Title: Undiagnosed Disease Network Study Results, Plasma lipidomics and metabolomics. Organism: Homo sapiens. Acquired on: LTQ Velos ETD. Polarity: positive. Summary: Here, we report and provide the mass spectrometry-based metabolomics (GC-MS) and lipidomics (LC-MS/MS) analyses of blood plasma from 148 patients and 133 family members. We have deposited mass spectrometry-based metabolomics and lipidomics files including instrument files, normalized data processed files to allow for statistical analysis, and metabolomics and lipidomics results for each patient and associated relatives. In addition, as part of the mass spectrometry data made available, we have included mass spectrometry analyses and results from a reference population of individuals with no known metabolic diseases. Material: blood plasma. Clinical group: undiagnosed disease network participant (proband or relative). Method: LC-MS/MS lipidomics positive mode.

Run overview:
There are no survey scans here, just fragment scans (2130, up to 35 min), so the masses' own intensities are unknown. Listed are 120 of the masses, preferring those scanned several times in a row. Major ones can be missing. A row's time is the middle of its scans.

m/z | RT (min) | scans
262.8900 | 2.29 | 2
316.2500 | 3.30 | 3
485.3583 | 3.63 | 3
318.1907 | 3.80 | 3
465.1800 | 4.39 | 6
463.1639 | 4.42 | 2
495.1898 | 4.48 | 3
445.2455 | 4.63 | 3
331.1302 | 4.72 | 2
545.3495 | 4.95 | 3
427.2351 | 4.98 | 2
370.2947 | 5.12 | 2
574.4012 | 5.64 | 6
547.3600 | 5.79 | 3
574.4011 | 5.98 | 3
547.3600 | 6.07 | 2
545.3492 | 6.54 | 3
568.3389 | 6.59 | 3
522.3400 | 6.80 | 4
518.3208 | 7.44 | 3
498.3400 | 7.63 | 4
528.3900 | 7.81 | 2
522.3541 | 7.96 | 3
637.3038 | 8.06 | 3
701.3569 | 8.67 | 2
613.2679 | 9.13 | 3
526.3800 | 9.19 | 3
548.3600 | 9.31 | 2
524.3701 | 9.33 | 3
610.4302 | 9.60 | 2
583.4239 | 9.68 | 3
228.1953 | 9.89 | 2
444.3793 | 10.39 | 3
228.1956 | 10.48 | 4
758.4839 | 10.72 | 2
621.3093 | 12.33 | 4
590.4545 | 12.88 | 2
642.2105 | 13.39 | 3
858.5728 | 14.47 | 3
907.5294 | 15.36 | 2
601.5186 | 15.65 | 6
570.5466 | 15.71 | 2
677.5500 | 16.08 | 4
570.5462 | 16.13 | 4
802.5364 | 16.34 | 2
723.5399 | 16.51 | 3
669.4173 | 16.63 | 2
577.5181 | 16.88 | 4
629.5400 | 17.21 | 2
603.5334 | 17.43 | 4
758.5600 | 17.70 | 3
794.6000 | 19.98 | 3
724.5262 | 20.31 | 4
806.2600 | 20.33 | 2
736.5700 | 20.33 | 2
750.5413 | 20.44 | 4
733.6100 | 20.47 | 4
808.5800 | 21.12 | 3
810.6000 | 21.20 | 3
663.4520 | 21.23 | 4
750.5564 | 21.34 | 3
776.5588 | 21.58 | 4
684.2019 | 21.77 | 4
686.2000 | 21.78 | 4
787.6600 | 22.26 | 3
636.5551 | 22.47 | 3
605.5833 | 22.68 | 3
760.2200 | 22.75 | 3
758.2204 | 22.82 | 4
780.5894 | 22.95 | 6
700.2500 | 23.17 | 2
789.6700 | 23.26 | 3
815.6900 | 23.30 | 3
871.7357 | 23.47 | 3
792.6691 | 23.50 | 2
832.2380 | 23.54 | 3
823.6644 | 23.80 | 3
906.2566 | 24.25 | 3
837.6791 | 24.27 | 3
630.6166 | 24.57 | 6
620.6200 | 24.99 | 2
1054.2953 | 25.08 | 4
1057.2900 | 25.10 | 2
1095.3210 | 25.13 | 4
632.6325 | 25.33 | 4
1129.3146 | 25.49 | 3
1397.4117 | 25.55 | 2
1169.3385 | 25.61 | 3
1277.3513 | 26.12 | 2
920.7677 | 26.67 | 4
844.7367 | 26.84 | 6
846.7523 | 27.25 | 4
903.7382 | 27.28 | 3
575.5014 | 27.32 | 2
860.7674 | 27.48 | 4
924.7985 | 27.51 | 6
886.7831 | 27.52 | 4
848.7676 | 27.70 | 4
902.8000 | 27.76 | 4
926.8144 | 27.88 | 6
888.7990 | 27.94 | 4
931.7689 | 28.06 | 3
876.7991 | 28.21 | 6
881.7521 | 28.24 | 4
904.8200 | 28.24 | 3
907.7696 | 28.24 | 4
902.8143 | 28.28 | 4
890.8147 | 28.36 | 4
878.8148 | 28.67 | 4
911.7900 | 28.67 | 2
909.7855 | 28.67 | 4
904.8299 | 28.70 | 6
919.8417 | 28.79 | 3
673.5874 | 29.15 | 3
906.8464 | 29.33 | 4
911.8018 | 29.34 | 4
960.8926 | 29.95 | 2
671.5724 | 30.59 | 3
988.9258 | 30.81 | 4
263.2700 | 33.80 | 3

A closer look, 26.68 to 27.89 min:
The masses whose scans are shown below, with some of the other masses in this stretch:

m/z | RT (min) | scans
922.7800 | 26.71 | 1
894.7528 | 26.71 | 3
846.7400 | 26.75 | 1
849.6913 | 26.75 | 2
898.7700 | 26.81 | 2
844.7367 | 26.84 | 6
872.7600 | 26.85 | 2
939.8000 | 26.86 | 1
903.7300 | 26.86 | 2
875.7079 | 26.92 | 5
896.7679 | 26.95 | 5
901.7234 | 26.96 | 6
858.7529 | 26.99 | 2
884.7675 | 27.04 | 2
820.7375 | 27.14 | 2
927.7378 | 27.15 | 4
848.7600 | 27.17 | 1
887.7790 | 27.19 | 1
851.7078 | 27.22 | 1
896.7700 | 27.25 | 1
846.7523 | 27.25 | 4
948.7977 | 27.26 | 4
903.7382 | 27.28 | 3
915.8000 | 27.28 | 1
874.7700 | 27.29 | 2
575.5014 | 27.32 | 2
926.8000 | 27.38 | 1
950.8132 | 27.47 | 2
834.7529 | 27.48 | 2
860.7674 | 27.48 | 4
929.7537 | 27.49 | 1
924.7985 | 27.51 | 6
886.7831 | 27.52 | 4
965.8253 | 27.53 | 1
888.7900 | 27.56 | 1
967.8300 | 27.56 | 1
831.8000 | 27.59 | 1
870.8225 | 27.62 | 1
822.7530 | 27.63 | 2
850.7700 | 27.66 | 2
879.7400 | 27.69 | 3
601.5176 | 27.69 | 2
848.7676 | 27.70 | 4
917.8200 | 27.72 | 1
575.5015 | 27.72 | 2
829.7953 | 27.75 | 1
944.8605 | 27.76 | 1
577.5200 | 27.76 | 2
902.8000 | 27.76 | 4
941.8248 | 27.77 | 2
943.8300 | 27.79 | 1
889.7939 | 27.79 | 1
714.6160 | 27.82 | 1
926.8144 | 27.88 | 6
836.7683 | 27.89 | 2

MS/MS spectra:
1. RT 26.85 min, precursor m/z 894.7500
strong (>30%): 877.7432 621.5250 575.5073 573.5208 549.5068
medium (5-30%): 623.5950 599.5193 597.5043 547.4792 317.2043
Tentative composition C57H100NO6+.

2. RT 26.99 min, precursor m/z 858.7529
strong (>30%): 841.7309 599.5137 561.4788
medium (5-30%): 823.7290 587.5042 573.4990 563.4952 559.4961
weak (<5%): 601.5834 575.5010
Tentative composition C54H100NO6+. A better scan would help confirm this.
Assigned peaks:
- 587.5042 C38H67O4+
- 841.7309 C54H97O6+ loss of NH3

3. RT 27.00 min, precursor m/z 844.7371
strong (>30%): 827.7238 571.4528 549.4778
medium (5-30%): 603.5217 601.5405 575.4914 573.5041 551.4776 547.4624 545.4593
Composition C53H98NO6+; not identified further.

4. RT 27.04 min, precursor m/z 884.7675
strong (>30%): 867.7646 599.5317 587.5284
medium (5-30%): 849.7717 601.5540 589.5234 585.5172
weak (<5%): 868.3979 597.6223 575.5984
Composition C56H102NO6+; not identified further. Likely class: Glycerolipids. A better scan would help confirm this.
Assigned peaks:
- 587.5284 C38H69NO3+•
- 601.5540 C40H73O3+
- 867.7646 C56H101NO5+•

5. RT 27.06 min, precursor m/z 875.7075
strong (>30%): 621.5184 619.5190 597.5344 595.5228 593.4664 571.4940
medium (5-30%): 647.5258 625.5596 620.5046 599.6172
Composition C55H96NaO6+; not identified further. A better scan would help confirm this.

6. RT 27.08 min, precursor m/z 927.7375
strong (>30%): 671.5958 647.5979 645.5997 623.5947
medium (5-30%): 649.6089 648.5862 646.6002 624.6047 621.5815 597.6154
Likely formula C59H100O6 ([M+Na]+, ion C59H100NaO6+). A better scan would help confirm this.
Assigned peaks:
- 597.6154 C39H81O3+
- 623.5947 C40H79O4+
- 645.5997 C39H81O6+
- 647.5979 C42H79O4+
- 648.5862 C45H76O2+•
- 649.6089 C40H82NaO4+

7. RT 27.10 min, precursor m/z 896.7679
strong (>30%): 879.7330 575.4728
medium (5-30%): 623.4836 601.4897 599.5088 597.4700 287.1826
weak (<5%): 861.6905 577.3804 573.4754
Composition C57H102NO6+; not identified further. Much of the strong signal is not assigned to this ion.

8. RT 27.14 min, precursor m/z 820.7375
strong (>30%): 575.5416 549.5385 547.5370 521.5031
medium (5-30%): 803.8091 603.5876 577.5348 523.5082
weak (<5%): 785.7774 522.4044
Tentative composition C51H98NO6+. A better scan would help confirm this.

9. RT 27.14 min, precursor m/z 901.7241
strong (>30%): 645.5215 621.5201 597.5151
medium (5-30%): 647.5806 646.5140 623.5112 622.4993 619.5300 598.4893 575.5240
Composition C57H98NaO6+; not identified further. A better scan would help confirm this.
Assigned peaks:
- 575.5240 C34H71O6+
- 619.5300 C39H71O5+
- 621.5201 C40H70NaO3+

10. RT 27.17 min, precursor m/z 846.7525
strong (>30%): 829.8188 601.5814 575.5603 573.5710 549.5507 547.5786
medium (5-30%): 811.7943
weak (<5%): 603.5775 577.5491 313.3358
Tentative composition C53H100NO6+. A better scan would help confirm this.

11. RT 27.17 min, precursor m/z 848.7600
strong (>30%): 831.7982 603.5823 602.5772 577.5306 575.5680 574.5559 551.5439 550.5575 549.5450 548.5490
Tentative composition C53H100NO6+. The selected precursor is its M+2 isotope peak.

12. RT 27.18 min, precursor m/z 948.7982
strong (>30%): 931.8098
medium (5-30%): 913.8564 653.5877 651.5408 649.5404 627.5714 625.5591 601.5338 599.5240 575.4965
Composition C61H106NO6+; not identified further.
Assigned peaks:
- 599.5240 C36H71O6+
- 601.5338 C43H69O+
- 627.5714 C42H75O3+
- 649.5404 C40H73O6+
- 651.5408 C39H73NO6+•
- 653.5877 C44H77O3+

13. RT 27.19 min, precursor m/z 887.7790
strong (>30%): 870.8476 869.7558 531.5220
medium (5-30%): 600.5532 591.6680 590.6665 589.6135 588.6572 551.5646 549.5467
Composition C55H103N2O6+; not identified further. This ion alone may not settle the call.

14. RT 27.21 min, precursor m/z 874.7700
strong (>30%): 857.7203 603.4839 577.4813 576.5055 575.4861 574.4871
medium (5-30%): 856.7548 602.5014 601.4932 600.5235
Tentative composition C55H102NO6+. The selected precursor is its M+2 isotope peak.

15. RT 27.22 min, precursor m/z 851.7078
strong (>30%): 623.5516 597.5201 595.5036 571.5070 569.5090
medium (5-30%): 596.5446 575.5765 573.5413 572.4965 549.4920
Tentative composition C53H96NaO6+.
Assigned peaks:
- 575.5765 C39H75O2+
- 595.5036 C38H68NaO3+
- 597.5201 C38H70NaO3+

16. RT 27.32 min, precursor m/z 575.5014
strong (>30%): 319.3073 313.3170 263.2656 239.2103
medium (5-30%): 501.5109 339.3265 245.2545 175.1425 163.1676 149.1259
Composition C37H67O4+; not identified further. A better scan would help confirm this. Much of the strong signal is not assigned to this ion.

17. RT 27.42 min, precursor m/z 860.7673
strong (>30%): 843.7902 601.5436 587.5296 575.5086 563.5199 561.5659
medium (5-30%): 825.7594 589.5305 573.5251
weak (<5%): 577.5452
Composition C54H102NO6+; not identified further. A better scan would help confirm this.

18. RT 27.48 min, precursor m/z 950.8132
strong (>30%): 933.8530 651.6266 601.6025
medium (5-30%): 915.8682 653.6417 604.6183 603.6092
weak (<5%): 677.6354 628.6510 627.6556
Tentative composition C61H108NO6+. A better scan would help confirm this. Much of the strong signal is not assigned to this ion.

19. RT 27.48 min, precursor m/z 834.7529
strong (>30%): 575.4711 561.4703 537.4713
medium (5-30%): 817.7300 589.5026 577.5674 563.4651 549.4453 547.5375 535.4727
Tentative composition C52H100NO6+. A better scan would help confirm this.

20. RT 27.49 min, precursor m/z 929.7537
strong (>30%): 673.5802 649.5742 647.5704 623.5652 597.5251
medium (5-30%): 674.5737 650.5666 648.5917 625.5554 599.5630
Composition C59H102NaO6+; not identified further. Likely class: Glycerolipids. A better scan would help confirm this.
Assigned peaks:
- 597.5251 C40H69O3+
- 599.5630 C37H75O5+
- 647.5704 C43H76NaO2+

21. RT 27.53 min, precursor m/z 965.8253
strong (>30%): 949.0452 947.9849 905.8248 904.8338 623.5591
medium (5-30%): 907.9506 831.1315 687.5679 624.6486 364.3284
Tentative composition C61H109N2O6+. This ion alone may not settle the call.

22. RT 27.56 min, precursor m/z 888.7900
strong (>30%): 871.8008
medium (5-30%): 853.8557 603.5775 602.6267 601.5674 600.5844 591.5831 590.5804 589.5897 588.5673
Tentative composition C56H104NO6+. The selected precursor is its M+2 isotope peak.

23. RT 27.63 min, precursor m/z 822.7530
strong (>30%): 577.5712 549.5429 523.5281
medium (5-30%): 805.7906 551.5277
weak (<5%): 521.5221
Tentative composition C51H100NO6+. A better scan would help confirm this.

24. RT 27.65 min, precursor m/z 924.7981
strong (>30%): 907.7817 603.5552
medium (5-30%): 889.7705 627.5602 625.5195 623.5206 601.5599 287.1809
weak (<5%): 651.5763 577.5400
Tentative composition C59H106NO6+.
Assigned peaks:
- 603.5552 C36H75O6+
- 625.5195 C41H69O4+
- 627.5602 C41H73NO3+•

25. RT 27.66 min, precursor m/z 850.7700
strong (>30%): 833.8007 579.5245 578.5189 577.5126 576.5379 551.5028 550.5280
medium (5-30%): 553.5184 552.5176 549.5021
Tentative composition C53H102NO6+. The selected precursor is its M+2 isotope peak.

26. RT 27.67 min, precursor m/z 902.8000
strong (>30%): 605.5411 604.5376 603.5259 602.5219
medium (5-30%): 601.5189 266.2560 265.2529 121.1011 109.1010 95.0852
Low-mass fragments fit 121.1011 C9H13+, 109.1010 C8H13+, 95.0852 C7H11+.

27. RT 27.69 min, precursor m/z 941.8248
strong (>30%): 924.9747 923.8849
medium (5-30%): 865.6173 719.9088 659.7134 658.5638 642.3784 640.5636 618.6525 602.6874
Tentative composition C59H109N2O6+. This ion alone may not settle the call.

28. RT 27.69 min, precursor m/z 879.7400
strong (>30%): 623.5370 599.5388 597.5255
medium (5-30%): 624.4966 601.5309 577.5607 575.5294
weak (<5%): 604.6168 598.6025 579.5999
Likely formula C55H100O6 ([M+Na]+, ion C55H100NaO6+). A better scan would help confirm this.
Assigned peaks:
- 597.5255 C40H69O3+
- 601.5309 C41H70NaO+

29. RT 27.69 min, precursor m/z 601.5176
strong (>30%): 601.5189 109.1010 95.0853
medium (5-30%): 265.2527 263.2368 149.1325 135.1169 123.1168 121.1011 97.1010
Tentative composition C39H69O4+.
Assigned peaks:
- 95.0853 C7H11+
- 97.1010 C7H13+
- 109.1010 C8H13+
- 121.1011 C9H13+
- 123.1168 C9H15+
- 135.1169 C10H15+
- 149.1325 C11H17+
- 263.2368 C18H31O+
- 265.2527 C18H33O+
- 601.5189 precursor

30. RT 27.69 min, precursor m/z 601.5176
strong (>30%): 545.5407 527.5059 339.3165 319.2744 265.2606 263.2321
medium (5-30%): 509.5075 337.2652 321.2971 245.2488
Tentative composition C39H69O4+. Much of the strong signal is not assigned to this ion.

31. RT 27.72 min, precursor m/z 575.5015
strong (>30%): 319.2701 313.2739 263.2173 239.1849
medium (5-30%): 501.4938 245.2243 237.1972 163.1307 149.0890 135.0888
Tentative composition C37H67O4+. A better scan would help confirm this. Much of the strong signal is not assigned to this ion.

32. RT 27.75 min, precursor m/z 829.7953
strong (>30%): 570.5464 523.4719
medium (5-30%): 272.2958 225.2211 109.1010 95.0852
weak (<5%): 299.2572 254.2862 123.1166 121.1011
Low-mass fragments fit 109.1010 C8H13+, 95.0852 C7H11+.

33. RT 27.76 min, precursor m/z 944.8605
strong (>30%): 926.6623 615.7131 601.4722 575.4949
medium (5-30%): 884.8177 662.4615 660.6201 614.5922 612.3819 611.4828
Tentative composition C60H114NO6+.

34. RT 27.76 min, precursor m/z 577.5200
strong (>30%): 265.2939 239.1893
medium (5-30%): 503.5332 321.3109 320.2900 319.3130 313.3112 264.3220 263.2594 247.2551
Composition C37H69O4+; not identified further. A better scan would help confirm this.

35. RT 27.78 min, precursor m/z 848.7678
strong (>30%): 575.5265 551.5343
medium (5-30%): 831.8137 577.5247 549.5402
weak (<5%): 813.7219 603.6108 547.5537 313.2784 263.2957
Composition C53H102NO6+; not identified further. A better scan would help confirm this.

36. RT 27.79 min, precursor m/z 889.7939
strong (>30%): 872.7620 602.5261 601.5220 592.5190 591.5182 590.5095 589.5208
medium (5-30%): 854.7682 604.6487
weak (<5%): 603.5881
Tentative composition C55H105N2O6+. This ion alone may not settle the call.

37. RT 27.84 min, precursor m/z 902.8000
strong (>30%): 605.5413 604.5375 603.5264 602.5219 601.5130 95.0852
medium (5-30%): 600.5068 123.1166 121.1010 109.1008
Low-mass fragments fit 123.1166 C9H15+, 121.1010 C9H13+, 109.1008 C8H13+, 95.0852 C7H11+.

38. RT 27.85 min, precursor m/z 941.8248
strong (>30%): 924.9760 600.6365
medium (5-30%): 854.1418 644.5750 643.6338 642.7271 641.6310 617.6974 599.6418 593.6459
Composition C59H109N2O6+; not identified further. This ion alone may not settle the call.

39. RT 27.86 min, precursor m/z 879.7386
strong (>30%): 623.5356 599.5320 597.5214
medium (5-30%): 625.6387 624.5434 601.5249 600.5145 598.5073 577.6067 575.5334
Likely formula C55H100O6 ([M+Na]+, ion C55H100NaO6+). Likely class: Glycerolipids. A better scan would help confirm this.
Assigned peaks:
- 623.5356 C40H72NaO3+

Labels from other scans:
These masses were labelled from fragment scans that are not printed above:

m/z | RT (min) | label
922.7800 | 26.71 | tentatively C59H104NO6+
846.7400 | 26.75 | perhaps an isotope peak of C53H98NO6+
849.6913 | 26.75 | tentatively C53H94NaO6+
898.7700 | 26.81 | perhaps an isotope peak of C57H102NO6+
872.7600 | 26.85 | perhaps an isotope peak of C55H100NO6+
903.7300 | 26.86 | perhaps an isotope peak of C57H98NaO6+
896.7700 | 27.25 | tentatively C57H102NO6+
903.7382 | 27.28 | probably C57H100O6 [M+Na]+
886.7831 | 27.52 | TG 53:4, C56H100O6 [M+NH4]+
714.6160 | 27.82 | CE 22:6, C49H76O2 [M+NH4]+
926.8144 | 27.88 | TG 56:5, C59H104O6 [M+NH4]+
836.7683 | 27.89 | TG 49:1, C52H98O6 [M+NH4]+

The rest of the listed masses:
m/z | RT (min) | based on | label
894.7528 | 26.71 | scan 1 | tentatively C57H100NO6+
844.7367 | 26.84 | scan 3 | probably C53H98NO6+
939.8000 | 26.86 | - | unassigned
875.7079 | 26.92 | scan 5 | probably C55H96NaO6+
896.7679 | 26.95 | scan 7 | probably C57H102NO6+ (the spectrum may be mixed)
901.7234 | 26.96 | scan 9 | probably C57H98NaO6+
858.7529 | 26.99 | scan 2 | tentatively C54H100NO6+
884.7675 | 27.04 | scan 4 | probably C56H102NO6+
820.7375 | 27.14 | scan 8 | tentatively C51H98NO6+
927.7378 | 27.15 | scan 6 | probably C59H100O6 [M+Na]+
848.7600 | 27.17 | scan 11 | perhaps an isotope peak of C53H100NO6+
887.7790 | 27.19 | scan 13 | probably C55H103N2O6+
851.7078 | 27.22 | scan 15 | tentatively C53H96NaO6+
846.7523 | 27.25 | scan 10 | tentatively C53H100NO6+
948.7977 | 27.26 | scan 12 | C61H106NO6+
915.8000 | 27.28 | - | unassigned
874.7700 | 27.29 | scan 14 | perhaps an isotope peak of C55H102NO6+
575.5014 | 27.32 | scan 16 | probably C37H67O4+ (the spectrum may be mixed)
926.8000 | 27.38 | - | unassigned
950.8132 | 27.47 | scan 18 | tentatively C61H108NO6+ (the spectrum may be mixed)
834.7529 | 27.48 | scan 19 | tentatively C52H100NO6+
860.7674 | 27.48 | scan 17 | probably C54H102NO6+
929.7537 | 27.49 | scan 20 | probably C59H102NaO6+
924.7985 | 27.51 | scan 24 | tentatively C59H106NO6+
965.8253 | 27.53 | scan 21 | tentatively C61H109N2O6+
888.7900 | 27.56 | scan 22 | perhaps an isotope peak of C56H104NO6+
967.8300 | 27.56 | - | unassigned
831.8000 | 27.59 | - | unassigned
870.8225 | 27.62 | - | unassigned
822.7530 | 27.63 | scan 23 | tentatively C51H100NO6+
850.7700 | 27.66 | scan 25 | perhaps an isotope peak of C53H102NO6+
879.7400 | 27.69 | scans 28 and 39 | probably C55H100O6 [M+Na]+
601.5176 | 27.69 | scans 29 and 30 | tentatively C39H69O4+
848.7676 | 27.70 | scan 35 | probably C53H102NO6+
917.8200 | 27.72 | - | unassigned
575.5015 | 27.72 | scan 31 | tentatively C37H67O4+ (the spectrum may be mixed)
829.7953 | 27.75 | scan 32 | unassigned
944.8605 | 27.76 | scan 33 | tentatively C60H114NO6+
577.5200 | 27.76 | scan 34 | probably C37H69O4+
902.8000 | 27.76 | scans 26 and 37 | unassigned
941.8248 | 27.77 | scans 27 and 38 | tentatively C59H109N2O6+
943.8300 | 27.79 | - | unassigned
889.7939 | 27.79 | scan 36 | tentatively C55H105N2O6+